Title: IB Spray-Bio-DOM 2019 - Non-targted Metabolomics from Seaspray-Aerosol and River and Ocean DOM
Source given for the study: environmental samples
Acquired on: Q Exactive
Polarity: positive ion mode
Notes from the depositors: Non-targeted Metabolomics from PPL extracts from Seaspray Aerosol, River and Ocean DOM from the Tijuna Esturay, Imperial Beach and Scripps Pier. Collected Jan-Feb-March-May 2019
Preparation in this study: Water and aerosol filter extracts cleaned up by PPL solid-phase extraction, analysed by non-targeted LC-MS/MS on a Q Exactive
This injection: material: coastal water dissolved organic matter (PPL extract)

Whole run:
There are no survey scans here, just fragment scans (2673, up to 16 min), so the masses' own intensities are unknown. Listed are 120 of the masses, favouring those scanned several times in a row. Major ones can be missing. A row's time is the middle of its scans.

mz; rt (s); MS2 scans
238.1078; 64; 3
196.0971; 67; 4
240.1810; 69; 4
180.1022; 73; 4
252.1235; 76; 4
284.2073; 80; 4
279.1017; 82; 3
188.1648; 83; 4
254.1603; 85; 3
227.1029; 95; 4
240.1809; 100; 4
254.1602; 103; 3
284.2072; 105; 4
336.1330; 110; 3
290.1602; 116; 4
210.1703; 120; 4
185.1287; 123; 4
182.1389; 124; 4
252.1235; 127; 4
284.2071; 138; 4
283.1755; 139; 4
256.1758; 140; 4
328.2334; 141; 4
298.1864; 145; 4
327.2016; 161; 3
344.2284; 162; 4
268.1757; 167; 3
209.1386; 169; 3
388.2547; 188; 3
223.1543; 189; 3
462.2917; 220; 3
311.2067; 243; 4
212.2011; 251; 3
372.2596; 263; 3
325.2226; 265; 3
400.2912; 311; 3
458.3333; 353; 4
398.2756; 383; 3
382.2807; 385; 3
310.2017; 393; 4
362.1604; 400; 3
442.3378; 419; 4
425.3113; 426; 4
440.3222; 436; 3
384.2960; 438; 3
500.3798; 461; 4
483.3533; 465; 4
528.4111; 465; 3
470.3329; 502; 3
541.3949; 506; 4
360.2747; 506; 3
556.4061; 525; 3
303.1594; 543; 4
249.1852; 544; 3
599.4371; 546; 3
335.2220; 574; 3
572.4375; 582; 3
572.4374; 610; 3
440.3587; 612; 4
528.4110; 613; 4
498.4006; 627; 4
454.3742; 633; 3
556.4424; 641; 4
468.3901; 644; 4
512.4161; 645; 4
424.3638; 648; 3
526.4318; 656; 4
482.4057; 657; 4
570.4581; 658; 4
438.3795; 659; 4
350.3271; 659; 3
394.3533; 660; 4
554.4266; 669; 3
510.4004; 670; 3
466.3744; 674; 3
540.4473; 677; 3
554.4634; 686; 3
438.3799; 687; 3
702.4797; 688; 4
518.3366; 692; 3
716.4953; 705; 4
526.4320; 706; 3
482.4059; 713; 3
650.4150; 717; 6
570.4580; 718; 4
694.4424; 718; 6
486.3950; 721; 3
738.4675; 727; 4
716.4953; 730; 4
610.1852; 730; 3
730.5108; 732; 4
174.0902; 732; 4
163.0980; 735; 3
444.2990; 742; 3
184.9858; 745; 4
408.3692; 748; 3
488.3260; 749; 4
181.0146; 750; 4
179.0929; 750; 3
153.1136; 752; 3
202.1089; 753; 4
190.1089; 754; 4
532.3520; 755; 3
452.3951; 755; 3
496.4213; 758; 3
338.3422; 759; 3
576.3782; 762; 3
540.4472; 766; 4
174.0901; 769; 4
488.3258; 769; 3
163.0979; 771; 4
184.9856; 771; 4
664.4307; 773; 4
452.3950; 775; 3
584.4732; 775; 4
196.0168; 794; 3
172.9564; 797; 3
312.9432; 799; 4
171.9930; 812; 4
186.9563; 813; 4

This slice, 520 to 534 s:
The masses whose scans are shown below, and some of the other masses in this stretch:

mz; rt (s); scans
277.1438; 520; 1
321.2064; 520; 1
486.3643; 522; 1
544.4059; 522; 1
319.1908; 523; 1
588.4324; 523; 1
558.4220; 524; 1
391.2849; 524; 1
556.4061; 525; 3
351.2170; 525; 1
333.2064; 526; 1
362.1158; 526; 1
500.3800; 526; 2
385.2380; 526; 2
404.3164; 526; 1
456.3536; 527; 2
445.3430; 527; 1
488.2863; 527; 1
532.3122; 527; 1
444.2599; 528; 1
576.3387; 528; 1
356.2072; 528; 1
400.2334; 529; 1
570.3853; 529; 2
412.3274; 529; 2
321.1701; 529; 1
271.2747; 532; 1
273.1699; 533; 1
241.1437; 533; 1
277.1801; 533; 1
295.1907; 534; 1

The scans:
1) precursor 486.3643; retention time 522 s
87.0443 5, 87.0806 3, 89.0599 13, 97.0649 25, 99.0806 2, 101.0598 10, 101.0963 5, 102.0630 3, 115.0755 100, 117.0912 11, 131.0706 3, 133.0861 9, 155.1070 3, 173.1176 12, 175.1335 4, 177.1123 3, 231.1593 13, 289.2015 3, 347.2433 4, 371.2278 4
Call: Likely formula C23H48O9 ([M+NH4]+, ion C23H52NO9+).
Peak formulas, by exact mass: m/z 231.1593 C12H23O4+ | m/z 173.1176 C9H17O3+ | m/z 133.0861 C6H13O3+ | m/z 117.0912 C6H13O2+ | m/z 115.0755 C6H11O2+ | m/z 101.0963 C6H13O+ | m/z 101.0598 C5H9O2+ | m/z 97.0649 C6H9O+ | m/z 89.0599 C4H9O2+ | m/z 87.0443 C4H7O2+

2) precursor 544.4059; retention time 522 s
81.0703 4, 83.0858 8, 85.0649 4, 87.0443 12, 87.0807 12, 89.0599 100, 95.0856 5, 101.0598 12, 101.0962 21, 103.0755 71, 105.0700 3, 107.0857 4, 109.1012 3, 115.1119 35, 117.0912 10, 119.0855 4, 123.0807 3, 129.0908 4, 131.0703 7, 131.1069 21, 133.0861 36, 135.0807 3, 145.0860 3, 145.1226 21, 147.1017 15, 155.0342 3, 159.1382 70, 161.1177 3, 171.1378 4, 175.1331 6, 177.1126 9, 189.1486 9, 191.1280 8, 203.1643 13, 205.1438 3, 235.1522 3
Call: Likely formula C26H54O10 ([M+NH4]+, ion C26H58NO10+). Class: Organooxygen compounds.
Peak formulas, by exact mass: m/z 203.1643 C11H23O3+ | m/z 191.1280 C9H19O4+ | m/z 189.1486 C10H21O3+ | m/z 177.1126 C8H17O4+ | m/z 175.1331 C9H19O3+ | m/z 159.1382 C9H19O2+ | m/z 147.1017 C7H15O3+ | m/z 145.1226 C8H17O2+ | m/z 133.0861 C6H13O3+ | m/z 131.1069 C7H15O2+ | m/z 131.0703 C6H11O3+ | m/z 129.0908 C7H13O2+ | m/z 117.0912 C6H13O2+ | m/z 115.1119 C7H15O+ | m/z 103.0755 C5H11O2+ | m/z 101.0962 C6H13O+ | m/z 101.0598 C5H9O2+ | m/z 95.0856 C7H11+ | m/z 89.0599 C4H9O2+ | m/z 87.0807 C5H11O+ | m/z 87.0443 C4H7O2+ | m/z 83.0858 C6H11+ | m/z 81.0703 C6H9+

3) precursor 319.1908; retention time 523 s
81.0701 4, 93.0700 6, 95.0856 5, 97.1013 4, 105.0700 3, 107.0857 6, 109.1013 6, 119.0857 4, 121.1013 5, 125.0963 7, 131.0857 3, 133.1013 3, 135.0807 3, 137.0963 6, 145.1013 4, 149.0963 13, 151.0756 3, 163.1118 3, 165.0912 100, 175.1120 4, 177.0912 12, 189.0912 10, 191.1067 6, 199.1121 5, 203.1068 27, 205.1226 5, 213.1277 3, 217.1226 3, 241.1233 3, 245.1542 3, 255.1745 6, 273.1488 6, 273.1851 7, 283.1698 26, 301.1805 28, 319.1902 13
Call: Likely formula C19H26O4 ([M+H]+, ion C19H27O4+).
Candidates for C19H26O4 [M+H]+, with the chance of each: Cc1c(C)c2c(c(C)c1O)C=CC(C)(CCCC(C)C(=O)O)O2 (in silico): 0.12 | other: 0.88
Peak formulas, by exact mass: m/z 319.1902 C19H27O4+ (precursor) | m/z 301.1805 C19H25O3+ | m/z 283.1698 C19H23O2+ | m/z 273.1851 C18H25O2+ | m/z 273.1488 C17H21O3+ | m/z 255.1745 C18H23O+ | m/z 205.1226 C13H17O2+ | m/z 203.1068 C13H15O2+ | m/z 199.1121 C14H15O+ | m/z 191.1067 C12H15O2+ | m/z 189.0912 C12H13O2+ | m/z 177.0912 C11H13O2+ | m/z 175.1120 C12H15O+ | m/z 165.0912 C10H13O2+ | m/z 149.0963 C10H13O+ | m/z 137.0963 C9H13O+ | m/z 125.0963 C8H13O+ | m/z 121.1013 C9H13+ | m/z 119.0857 C9H11+ | m/z 109.1013 C8H13+ | m/z 107.0857 C8H11+ | m/z 95.0856 C7H11+ | m/z 93.0700 C7H9+ | m/z 81.0701 C6H9+

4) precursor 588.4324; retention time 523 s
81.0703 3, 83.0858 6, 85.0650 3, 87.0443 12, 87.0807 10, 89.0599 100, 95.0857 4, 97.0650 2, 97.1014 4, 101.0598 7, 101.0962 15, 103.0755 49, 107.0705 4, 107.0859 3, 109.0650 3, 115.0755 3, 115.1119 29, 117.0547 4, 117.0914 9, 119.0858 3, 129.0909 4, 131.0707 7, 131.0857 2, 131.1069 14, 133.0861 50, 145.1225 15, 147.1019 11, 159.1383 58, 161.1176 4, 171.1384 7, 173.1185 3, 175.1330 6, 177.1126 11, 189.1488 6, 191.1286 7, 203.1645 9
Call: Likely formula C28H58O11 ([M+NH4]+, ion C28H62NO11+). Class: Organooxygen compounds.
Candidates for C28H58O11 [M+NH4]+, with the chance of each: CCC(C)COCCOCCOCCOCCOCCOCCOCCOCCOCCOCCOC(C)C: 0.10 | CCCCOCCOCCOCCOCCOCCOCCOCCOCCOCCOCCOCCCC: 0.05 | other: 0.85
Peak formulas, by exact mass: m/z 203.1645 C11H23O3+ | m/z 191.1286 C9H19O4+ | m/z 189.1488 C10H21O3+ | m/z 177.1126 C8H17O4+ | m/z 175.1330 C9H19O3+ | m/z 171.1384 C10H19O2+ | m/z 161.1176 C8H17O3+ | m/z 159.1383 C9H19O2+ | m/z 147.1019 C7H15O3+ | m/z 145.1225 C8H17O2+ | m/z 133.0861 C6H13O3+ | m/z 131.1069 C7H15O2+ | m/z 131.0707 C6H11O3+ | m/z 117.0914 C6H13O2+ | m/z 115.1119 C7H15O+ | m/z 103.0755 C5H11O2+ | m/z 101.0962 C6H13O+ | m/z 101.0598 C5H9O2+ | m/z 89.0599 C4H9O2+ | m/z 87.0807 C5H11O+ | m/z 87.0443 C4H7O2+ | m/z 83.0858 C6H11+

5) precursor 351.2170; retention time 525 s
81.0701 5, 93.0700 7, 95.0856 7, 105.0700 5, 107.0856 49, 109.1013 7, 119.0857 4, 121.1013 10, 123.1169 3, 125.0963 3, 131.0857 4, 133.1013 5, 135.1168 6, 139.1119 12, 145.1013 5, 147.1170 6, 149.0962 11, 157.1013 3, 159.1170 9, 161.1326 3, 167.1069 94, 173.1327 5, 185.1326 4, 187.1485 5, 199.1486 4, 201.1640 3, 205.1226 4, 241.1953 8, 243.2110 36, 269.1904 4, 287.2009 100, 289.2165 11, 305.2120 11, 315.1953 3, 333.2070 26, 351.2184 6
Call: The ion is C20H31O5+.
Peak formulas, by exact mass: m/z 351.2184 C20H31O5+ (precursor) | m/z 333.2070 C20H29O4+ | m/z 305.2120 C19H29O3+ | m/z 289.2165 C19H29O2+ | m/z 287.2009 C19H27O2+ | m/z 243.2110 C18H27+ | m/z 241.1953 C18H25+ | m/z 199.1486 C15H19+ | m/z 187.1485 C14H19+ | m/z 185.1326 C14H17+ | m/z 173.1327 C13H17+ | m/z 167.1069 C10H15O2+ | m/z 159.1170 C12H15+ | m/z 149.0962 C10H13O+ | m/z 147.1170 C11H15+ | m/z 145.1013 C11H13+ | m/z 139.1119 C9H15O+ | m/z 135.1168 C10H15+ | m/z 133.1013 C10H13+ | m/z 121.1013 C9H13+ | m/z 119.0857 C9H11+ | m/z 109.1013 C8H13+ | m/z 107.0856 C8H11+ | m/z 105.0700 C8H9+ | m/z 95.0856 C7H11+ | m/z 93.0700 C7H9+ | m/z 81.0701 C6H9+

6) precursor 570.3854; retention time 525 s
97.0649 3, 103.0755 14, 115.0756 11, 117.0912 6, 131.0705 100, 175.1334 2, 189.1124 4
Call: Candidate ion formulas, none certain: C27H56NO11+, score 0.78. Top candidate: [M+NH4]+ of C27H52O11. Assuming C27H56NO11+: fragments: 189.1124 C9H17O4+, 131.0705 C6H11O3+, 117.0912 C6H13O2+, 115.0756 C6H11O2+, 103.0755 C5H11O2+.

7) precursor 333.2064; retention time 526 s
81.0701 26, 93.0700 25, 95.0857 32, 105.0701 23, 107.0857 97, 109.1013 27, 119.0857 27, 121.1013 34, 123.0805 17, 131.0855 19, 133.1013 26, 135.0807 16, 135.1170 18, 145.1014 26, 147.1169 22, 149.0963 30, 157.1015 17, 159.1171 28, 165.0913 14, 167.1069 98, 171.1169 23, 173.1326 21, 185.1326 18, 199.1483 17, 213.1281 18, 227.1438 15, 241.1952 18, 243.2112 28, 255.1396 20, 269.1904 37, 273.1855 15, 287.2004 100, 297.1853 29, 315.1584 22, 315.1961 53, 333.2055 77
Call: The ion is C20H29O4+.
Peak formulas, by exact mass: m/z 333.2055 C20H29O4+ (precursor) | m/z 315.1961 C20H27O3+ | m/z 297.1853 C20H25O2+ | m/z 287.2004 C19H27O2+ | m/z 273.1855 C18H25O2+ | m/z 269.1904 C19H25O+ | m/z 243.2112 C18H27+ | m/z 241.1952 C18H25+ | m/z 227.1438 C16H19O+ | m/z 213.1281 C15H17O+ | m/z 199.1483 C15H19+ | m/z 185.1326 C14H17+ | m/z 173.1326 C13H17+ | m/z 171.1169 C13H15+ | m/z 167.1069 C10H15O2+ | m/z 165.0913 C10H13O2+ | m/z 159.1171 C12H15+ | m/z 157.1015 C12H13+ | m/z 149.0963 C10H13O+ | m/z 147.1169 C11H15+ | m/z 145.1014 C11H13+ | m/z 135.1170 C10H15+ | m/z 135.0807 C9H11O+ | m/z 133.1013 C10H13+ | m/z 131.0855 C10H11+ | m/z 123.0805 C8H11O+ | m/z 121.1013 C9H13+ | m/z 119.0857 C9H11+ | m/z 109.1013 C8H13+ | m/z 107.0857 C8H11+ | m/z 105.0701 C8H9+ | m/z 95.0857 C7H11+ | m/z 93.0700 C7H9+ | m/z 81.0701 C6H9+

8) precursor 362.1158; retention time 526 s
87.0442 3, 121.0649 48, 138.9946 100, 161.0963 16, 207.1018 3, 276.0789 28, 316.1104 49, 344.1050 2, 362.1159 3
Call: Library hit: bezafibrate; C19H20ClNO4; [M+H]+; CC(C)(Oc1ccc(CCNC(=O)c2ccc(Cl)cc2)cc1)C(=O)O. Class: Benzene and substituted derivatives.
Peak formulas, by exact mass: m/z 362.1159 C19H21ClNO4+ (precursor) | m/z 344.1050 C19H19ClNO3+ | m/z 316.1104 C18H19ClNO2+ | m/z 276.0789 C15H15ClNO2+ (piece *Oc1ccc(CCNC(=O)c2ccc(Cl)cc2)cc1) | m/z 207.1018 C12H15O3+ (piece *CCc1ccc(OC(C)(C)C(=O)O)cc1) | m/z 161.0963 C11H13O+ | m/z 138.9946 C7H4ClO+ (piece *C(=O)c1ccc(Cl)cc1) | m/z 121.0649 C8H9O+ | m/z 87.0442 C4H7O2+ (piece *C(C)(C)C(=O)O)

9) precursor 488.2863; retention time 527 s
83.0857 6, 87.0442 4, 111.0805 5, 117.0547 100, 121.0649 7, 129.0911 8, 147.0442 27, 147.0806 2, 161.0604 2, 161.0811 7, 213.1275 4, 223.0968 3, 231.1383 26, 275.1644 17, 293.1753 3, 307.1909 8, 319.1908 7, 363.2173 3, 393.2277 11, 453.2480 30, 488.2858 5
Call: Likely formula C24H38O9 ([M+NH4]+, ion C24H42NO9+).
Peak formulas, by exact mass: m/z 488.2858 C24H42NO9+ (precursor) | m/z 453.2480 C24H37O8+ | m/z 393.2277 C22H33O6+ | m/z 307.1909 C18H27O4+ | m/z 231.1383 C15H19O2+ | m/z 213.1275 C15H17O+ | m/z 161.0811 C7H13O4+ | m/z 147.0442 C9H7O2+ | m/z 129.0911 C7H13O2+ | m/z 121.0649 C8H9O+ | m/z 117.0547 C5H9O3+ | m/z 111.0805 C7H11O+ | m/z 83.0857 C6H11+

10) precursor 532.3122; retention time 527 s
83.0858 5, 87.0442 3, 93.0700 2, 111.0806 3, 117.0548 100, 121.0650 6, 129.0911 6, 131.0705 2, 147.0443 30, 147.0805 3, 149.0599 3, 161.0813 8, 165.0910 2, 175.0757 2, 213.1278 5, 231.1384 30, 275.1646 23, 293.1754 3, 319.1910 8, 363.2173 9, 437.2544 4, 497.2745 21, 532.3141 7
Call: Likely formula C26H42O10 ([M+NH4]+, ion C26H46NO10+).
Peak formulas, by exact mass: m/z 532.3141 C26H46NO10+ (precursor) | m/z 497.2745 C26H41O9+ | m/z 275.1646 C17H23O3+ | m/z 231.1384 C15H19O2+ | m/z 213.1278 C15H17O+ | m/z 161.0813 C7H13O4+ | m/z 147.0443 C9H7O2+ | m/z 129.0911 C7H13O2+ | m/z 121.0650 C8H9O+ | m/z 117.0548 C5H9O3+ | m/z 83.0858 C6H11+

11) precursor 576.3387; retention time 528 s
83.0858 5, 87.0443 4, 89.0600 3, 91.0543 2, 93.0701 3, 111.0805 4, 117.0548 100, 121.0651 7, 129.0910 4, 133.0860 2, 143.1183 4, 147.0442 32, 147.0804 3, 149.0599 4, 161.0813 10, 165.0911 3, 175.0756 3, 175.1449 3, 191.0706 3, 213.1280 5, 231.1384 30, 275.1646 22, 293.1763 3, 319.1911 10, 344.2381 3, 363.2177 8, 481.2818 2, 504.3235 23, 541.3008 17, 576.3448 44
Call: Likely formula C28H46O11 ([M+NH4]+, ion C28H50NO11+).
Peak formulas, by exact mass: m/z 576.3448 C28H50NO11+ (precursor) | m/z 541.3008 C28H45O10+ | m/z 275.1646 C17H23O3+ | m/z 231.1384 C15H19O2+ | m/z 213.1280 C15H17O+ | m/z 161.0813 C7H13O4+ | m/z 147.0442 C9H7O2+ | m/z 121.0651 C8H9O+ | m/z 117.0548 C5H9O3+ | m/z 83.0858 C6H11+

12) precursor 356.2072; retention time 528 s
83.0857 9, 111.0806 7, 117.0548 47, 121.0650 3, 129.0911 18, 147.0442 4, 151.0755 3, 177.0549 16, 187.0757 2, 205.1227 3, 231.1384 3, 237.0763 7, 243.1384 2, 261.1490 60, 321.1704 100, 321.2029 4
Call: Likely formula C18H26O6 ([M+NH4]+, ion C18H30NO6+).
Peak formulas, by exact mass: m/z 321.1704 C18H25O5+ | m/z 261.1490 C16H21O3+ | m/z 177.0549 C10H9O3+ | m/z 147.0442 C9H7O2+ | m/z 129.0911 C7H13O2+ | m/z 117.0548 C5H9O3+ | m/z 111.0806 C7H11O+ | m/z 83.0857 C6H11+

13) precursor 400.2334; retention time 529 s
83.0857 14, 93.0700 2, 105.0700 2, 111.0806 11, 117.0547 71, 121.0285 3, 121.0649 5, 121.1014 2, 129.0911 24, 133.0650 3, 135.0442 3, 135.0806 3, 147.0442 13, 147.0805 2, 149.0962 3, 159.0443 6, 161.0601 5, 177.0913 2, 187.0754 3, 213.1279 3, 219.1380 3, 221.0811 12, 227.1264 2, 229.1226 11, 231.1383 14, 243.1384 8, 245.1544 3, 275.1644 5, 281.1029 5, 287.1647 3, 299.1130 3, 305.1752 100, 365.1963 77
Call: Likely formula C20H30O7 ([M+NH4]+, ion C20H34NO7+).
Peak formulas, by exact mass: m/z 365.1963 C20H29O6+ | m/z 305.1752 C18H25O4+ | m/z 275.1644 C17H23O3+ | m/z 161.0601 C10H9O2+ | m/z 159.0443 C10H7O2+ | m/z 147.0442 C9H7O2+ | m/z 129.0911 C7H13O2+ | m/z 121.0649 C8H9O+ | m/z 117.0547 C5H9O3+ | m/z 111.0806 C7H11O+ | m/z 83.0857 C6H11+

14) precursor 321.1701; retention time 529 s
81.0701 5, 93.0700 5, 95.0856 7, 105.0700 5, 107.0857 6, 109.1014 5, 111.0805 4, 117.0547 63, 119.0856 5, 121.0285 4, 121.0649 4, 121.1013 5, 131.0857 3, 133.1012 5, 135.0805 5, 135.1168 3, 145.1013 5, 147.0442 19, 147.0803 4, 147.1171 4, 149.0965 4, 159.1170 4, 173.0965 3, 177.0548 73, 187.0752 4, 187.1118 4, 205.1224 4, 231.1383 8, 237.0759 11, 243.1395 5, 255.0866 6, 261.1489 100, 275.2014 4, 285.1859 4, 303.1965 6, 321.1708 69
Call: Appears at about the same time as scan 12, and together they fit one molecule, C18H26O6, as [M+NH4]+ there and [M+H-H2O]+ here. That would make the ion C18H25O5+.
Peak formulas, by exact mass: m/z 321.1708 C18H25O5+ (precursor) | m/z 261.1489 C16H21O3+ | m/z 237.0759 C12H13O5+ | m/z 231.1383 C15H19O2+ | m/z 205.1224 C13H17O2+ | m/z 187.0752 C12H11O2+ | m/z 177.0548 C10H9O3+ | m/z 147.0803 C10H11O+ | m/z 147.0442 C9H7O2+ | m/z 145.1013 C11H13+ | m/z 135.0805 C9H11O+ | m/z 133.1012 C10H13+ | m/z 121.1013 C9H13+ | m/z 121.0649 C8H9O+ | m/z 119.0856 C9H11+ | m/z 117.0547 C5H9O3+ | m/z 109.1014 C8H13+ | m/z 107.0857 C8H11+ | m/z 105.0700 C8H9+ | m/z 95.0856 C7H11+ | m/z 93.0700 C7H9+ | m/z 81.0701 C6H9+

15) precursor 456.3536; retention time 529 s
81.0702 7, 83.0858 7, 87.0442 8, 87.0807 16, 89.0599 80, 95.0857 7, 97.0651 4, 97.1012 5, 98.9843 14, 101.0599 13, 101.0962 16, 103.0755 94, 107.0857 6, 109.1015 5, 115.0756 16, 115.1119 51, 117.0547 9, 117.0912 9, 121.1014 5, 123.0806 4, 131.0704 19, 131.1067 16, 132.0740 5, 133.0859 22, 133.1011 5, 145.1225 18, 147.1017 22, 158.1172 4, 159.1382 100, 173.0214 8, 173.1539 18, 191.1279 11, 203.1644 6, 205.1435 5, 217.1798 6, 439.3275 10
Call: Likely formula C22H46O8 ([M+NH4]+, ion C22H50NO8+). Class: Organooxygen compounds.
Peak formulas, by exact mass: m/z 439.3275 C22H47O8+ | m/z 217.1798 C12H25O3+ | m/z 205.1435 C10H21O4+ | m/z 203.1644 C11H23O3+ | m/z 191.1279 C9H19O4+ | m/z 173.1539 C10H21O2+ | m/z 159.1382 C9H19O2+ | m/z 158.1172 C8H16NO2+ | m/z 147.1017 C7H15O3+ | m/z 145.1225 C8H17O2+ | m/z 133.1011 C10H13+ | m/z 133.0859 C6H13O3+ | m/z 131.1067 C7H15O2+ | m/z 131.0704 C6H11O3+ | m/z 123.0806 C8H11O+ | m/z 121.1014 C9H13+ | m/z 117.0912 C6H13O2+ | m/z 117.0547 C5H9O3+ | m/z 115.1119 C7H15O+ | m/z 115.0756 C6H11O2+ | m/z 109.1015 C8H13+ | m/z 107.0857 C8H11+ | m/z 103.0755 C5H11O2+ | m/z 101.0962 C6H13O+ | m/z 101.0599 C5H9O2+ | m/z 97.1012 C7H13+ | m/z 97.0651 C6H9O+ | m/z 95.0857 C7H11+ | m/z 89.0599 C4H9O2+ | m/z 87.0807 C5H11O+ | m/z 87.0442 C4H7O2+ | m/z 83.0858 C6H11+ | m/z 81.0702 C6H9+

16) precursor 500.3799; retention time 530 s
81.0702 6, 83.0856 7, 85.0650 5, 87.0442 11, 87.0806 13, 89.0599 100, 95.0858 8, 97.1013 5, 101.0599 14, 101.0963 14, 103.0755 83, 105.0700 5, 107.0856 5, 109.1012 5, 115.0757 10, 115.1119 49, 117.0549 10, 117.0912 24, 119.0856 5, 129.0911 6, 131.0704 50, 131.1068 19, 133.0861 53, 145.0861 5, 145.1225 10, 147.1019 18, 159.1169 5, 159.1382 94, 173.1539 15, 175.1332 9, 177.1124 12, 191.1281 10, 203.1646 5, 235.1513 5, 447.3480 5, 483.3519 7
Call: Likely formula C24H50O9 ([M+NH4]+, ion C24H54NO9+). Class: Organooxygen compounds.
Peak formulas, by exact mass: m/z 203.1646 C11H23O3+ | m/z 191.1281 C9H19O4+ | m/z 177.1124 C8H17O4+ | m/z 175.1332 C9H19O3+ | m/z 173.1539 C10H21O2+ | m/z 159.1382 C9H19O2+ | m/z 159.1169 C12H15+ | m/z 147.1019 C7H15O3+ | m/z 145.1225 C8H17O2+ | m/z 145.0861 C7H13O3+ | m/z 133.0861 C6H13O3+ | m/z 131.1068 C7H15O2+ | m/z 131.0704 C6H11O3+ | m/z 129.0911 C7H13O2+ | m/z 119.0856 C9H11+ | m/z 117.0912 C6H13O2+ | m/z 117.0549 C5H9O3+ | m/z 115.1119 C7H15O+ | m/z 115.0757 C6H11O2+ | m/z 109.1012 C8H13+ | m/z 107.0856 C8H11+ | m/z 105.0700 C8H9+ | m/z 103.0755 C5H11O2+ | m/z 101.0963 C6H13O+ | m/z 101.0599 C5H9O2+ | m/z 97.1013 C7H13+ | m/z 95.0858 C7H11+ | m/z 89.0599 C4H9O2+ | m/z 87.0806 C5H11O+ | m/z 87.0442 C4H7O2+ | m/z 85.0650 C5H9O+ | m/z 83.0856 C6H11+ | m/z 81.0702 C6H9+

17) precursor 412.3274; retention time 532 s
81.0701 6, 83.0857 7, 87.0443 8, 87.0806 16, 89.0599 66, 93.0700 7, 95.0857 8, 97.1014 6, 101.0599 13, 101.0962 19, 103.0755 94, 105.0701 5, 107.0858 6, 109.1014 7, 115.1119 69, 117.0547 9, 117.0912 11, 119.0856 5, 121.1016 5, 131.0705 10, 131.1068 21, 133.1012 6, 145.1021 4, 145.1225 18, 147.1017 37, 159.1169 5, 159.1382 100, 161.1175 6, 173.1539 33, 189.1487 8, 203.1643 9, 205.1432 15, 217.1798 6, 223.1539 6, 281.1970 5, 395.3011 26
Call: Likely formula C20H42O7 ([M+NH4]+, ion C20H46NO7+). Class: Organooxygen compounds.
Peak formulas, by exact mass: m/z 395.3011 C20H43O7+ | m/z 281.1970 C13H29O6+ | m/z 223.1539 C10H23O5+ | m/z 217.1798 C12H25O3+ | m/z 205.1432 C10H21O4+ | m/z 203.1643 C11H23O3+ | m/z 189.1487 C10H21O3+ | m/z 173.1539 C10H21O2+ | m/z 161.1175 C8H17O3+ | m/z 159.1382 C9H19O2+ | m/z 159.1169 C12H15+ | m/z 147.1017 C7H15O3+ | m/z 145.1225 C8H17O2+ | m/z 145.1021 C11H13+ | m/z 133.1012 C10H13+ | m/z 131.1068 C7H15O2+ | m/z 131.0705 C6H11O3+ | m/z 121.1016 C9H13+ | m/z 119.0856 C9H11+ | m/z 117.0912 C6H13O2+ | m/z 117.0547 C5H9O3+ | m/z 115.1119 C7H15O+ | m/z 109.1014 C8H13+ | m/z 107.0858 C8H11+ | m/z 105.0701 C8H9+ | m/z 103.0755 C5H11O2+ | m/z 101.0962 C6H13O+ | m/z 101.0599 C5H9O2+ | m/z 97.1014 C7H13+ | m/z 95.0857 C7H11+ | m/z 93.0700 C7H9+ | m/z 89.0599 C4H9O2+ | m/z 87.0806 C5H11O+ | m/z 87.0443 C4H7O2+ | m/z 83.0857 C6H11+ | m/z 81.0701 C6H9+

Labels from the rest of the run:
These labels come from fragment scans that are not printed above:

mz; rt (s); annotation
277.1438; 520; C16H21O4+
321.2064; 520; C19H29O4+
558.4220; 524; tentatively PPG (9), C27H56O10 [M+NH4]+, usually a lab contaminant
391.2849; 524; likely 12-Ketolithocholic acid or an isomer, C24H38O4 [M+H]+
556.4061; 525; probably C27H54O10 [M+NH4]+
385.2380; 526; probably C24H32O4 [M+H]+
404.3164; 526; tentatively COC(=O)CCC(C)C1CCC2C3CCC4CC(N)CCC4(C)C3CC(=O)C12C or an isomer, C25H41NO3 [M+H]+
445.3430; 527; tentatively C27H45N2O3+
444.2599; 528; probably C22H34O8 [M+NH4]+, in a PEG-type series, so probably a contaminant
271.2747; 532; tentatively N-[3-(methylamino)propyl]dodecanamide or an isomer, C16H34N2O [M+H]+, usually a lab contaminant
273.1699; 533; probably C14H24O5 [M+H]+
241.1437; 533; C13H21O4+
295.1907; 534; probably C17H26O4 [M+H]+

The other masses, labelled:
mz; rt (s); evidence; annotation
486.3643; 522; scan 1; probably C23H48O9 [M+NH4]+
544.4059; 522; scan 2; probably C26H54O10 [M+NH4]+, in a PEG-type series, so probably a contaminant
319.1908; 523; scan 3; probably C19H26O4 [M+H]+
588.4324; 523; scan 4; probably C28H58O11 [M+NH4]+, in a PEG-type series, so probably a contaminant
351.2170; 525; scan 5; C20H31O5+
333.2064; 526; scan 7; C20H29O4+
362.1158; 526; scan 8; putatively bezafibrate, C19H20ClNO4 [M+H]+
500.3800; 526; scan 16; probably C24H50O9 [M+NH4]+, in a PEG-type series, so probably a contaminant
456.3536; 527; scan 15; probably C22H46O8 [M+NH4]+, in a PEG-type series, so probably a contaminant
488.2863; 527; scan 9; probably C24H38O9 [M+NH4]+, in a PEG-type series, so probably a contaminant
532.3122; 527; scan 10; probably C26H42O10 [M+NH4]+, in a PEG-type series, so probably a contaminant
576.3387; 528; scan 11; probably C28H46O11 [M+NH4]+, in a PEG-type series, so probably a contaminant
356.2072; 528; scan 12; probably C18H26O6 [M+NH4]+, in a PEG-type series, so probably a contaminant
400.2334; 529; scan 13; probably C20H30O7 [M+NH4]+, in a PEG-type series, so probably a contaminant
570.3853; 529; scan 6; unassigned
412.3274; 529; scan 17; probably C20H42O7 [M+NH4]+, in a PEG-type series, so probably a contaminant
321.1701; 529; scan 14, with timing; probably [M+H-H2O]+ of the molecule that gives 356.2072 (C18H26O6), in a PEG-type series, so probably a contaminant
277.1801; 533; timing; probably [M+H-H2O]+ of the molecule that gives 295.1907 (C17H26O4)

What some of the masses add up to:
- At 528 s, 2 masses probably come from one molecule, C18H26O6, in a PEG-type series, so probably a contaminant: 356.2072 [M+NH4]+ and 321.1701 [M+H-H2O]+.
- At 534 s, 2 masses probably come from one molecule, C17H26O4: 295.1907 [M+H]+ and 277.1801 [M+H-H2O]+.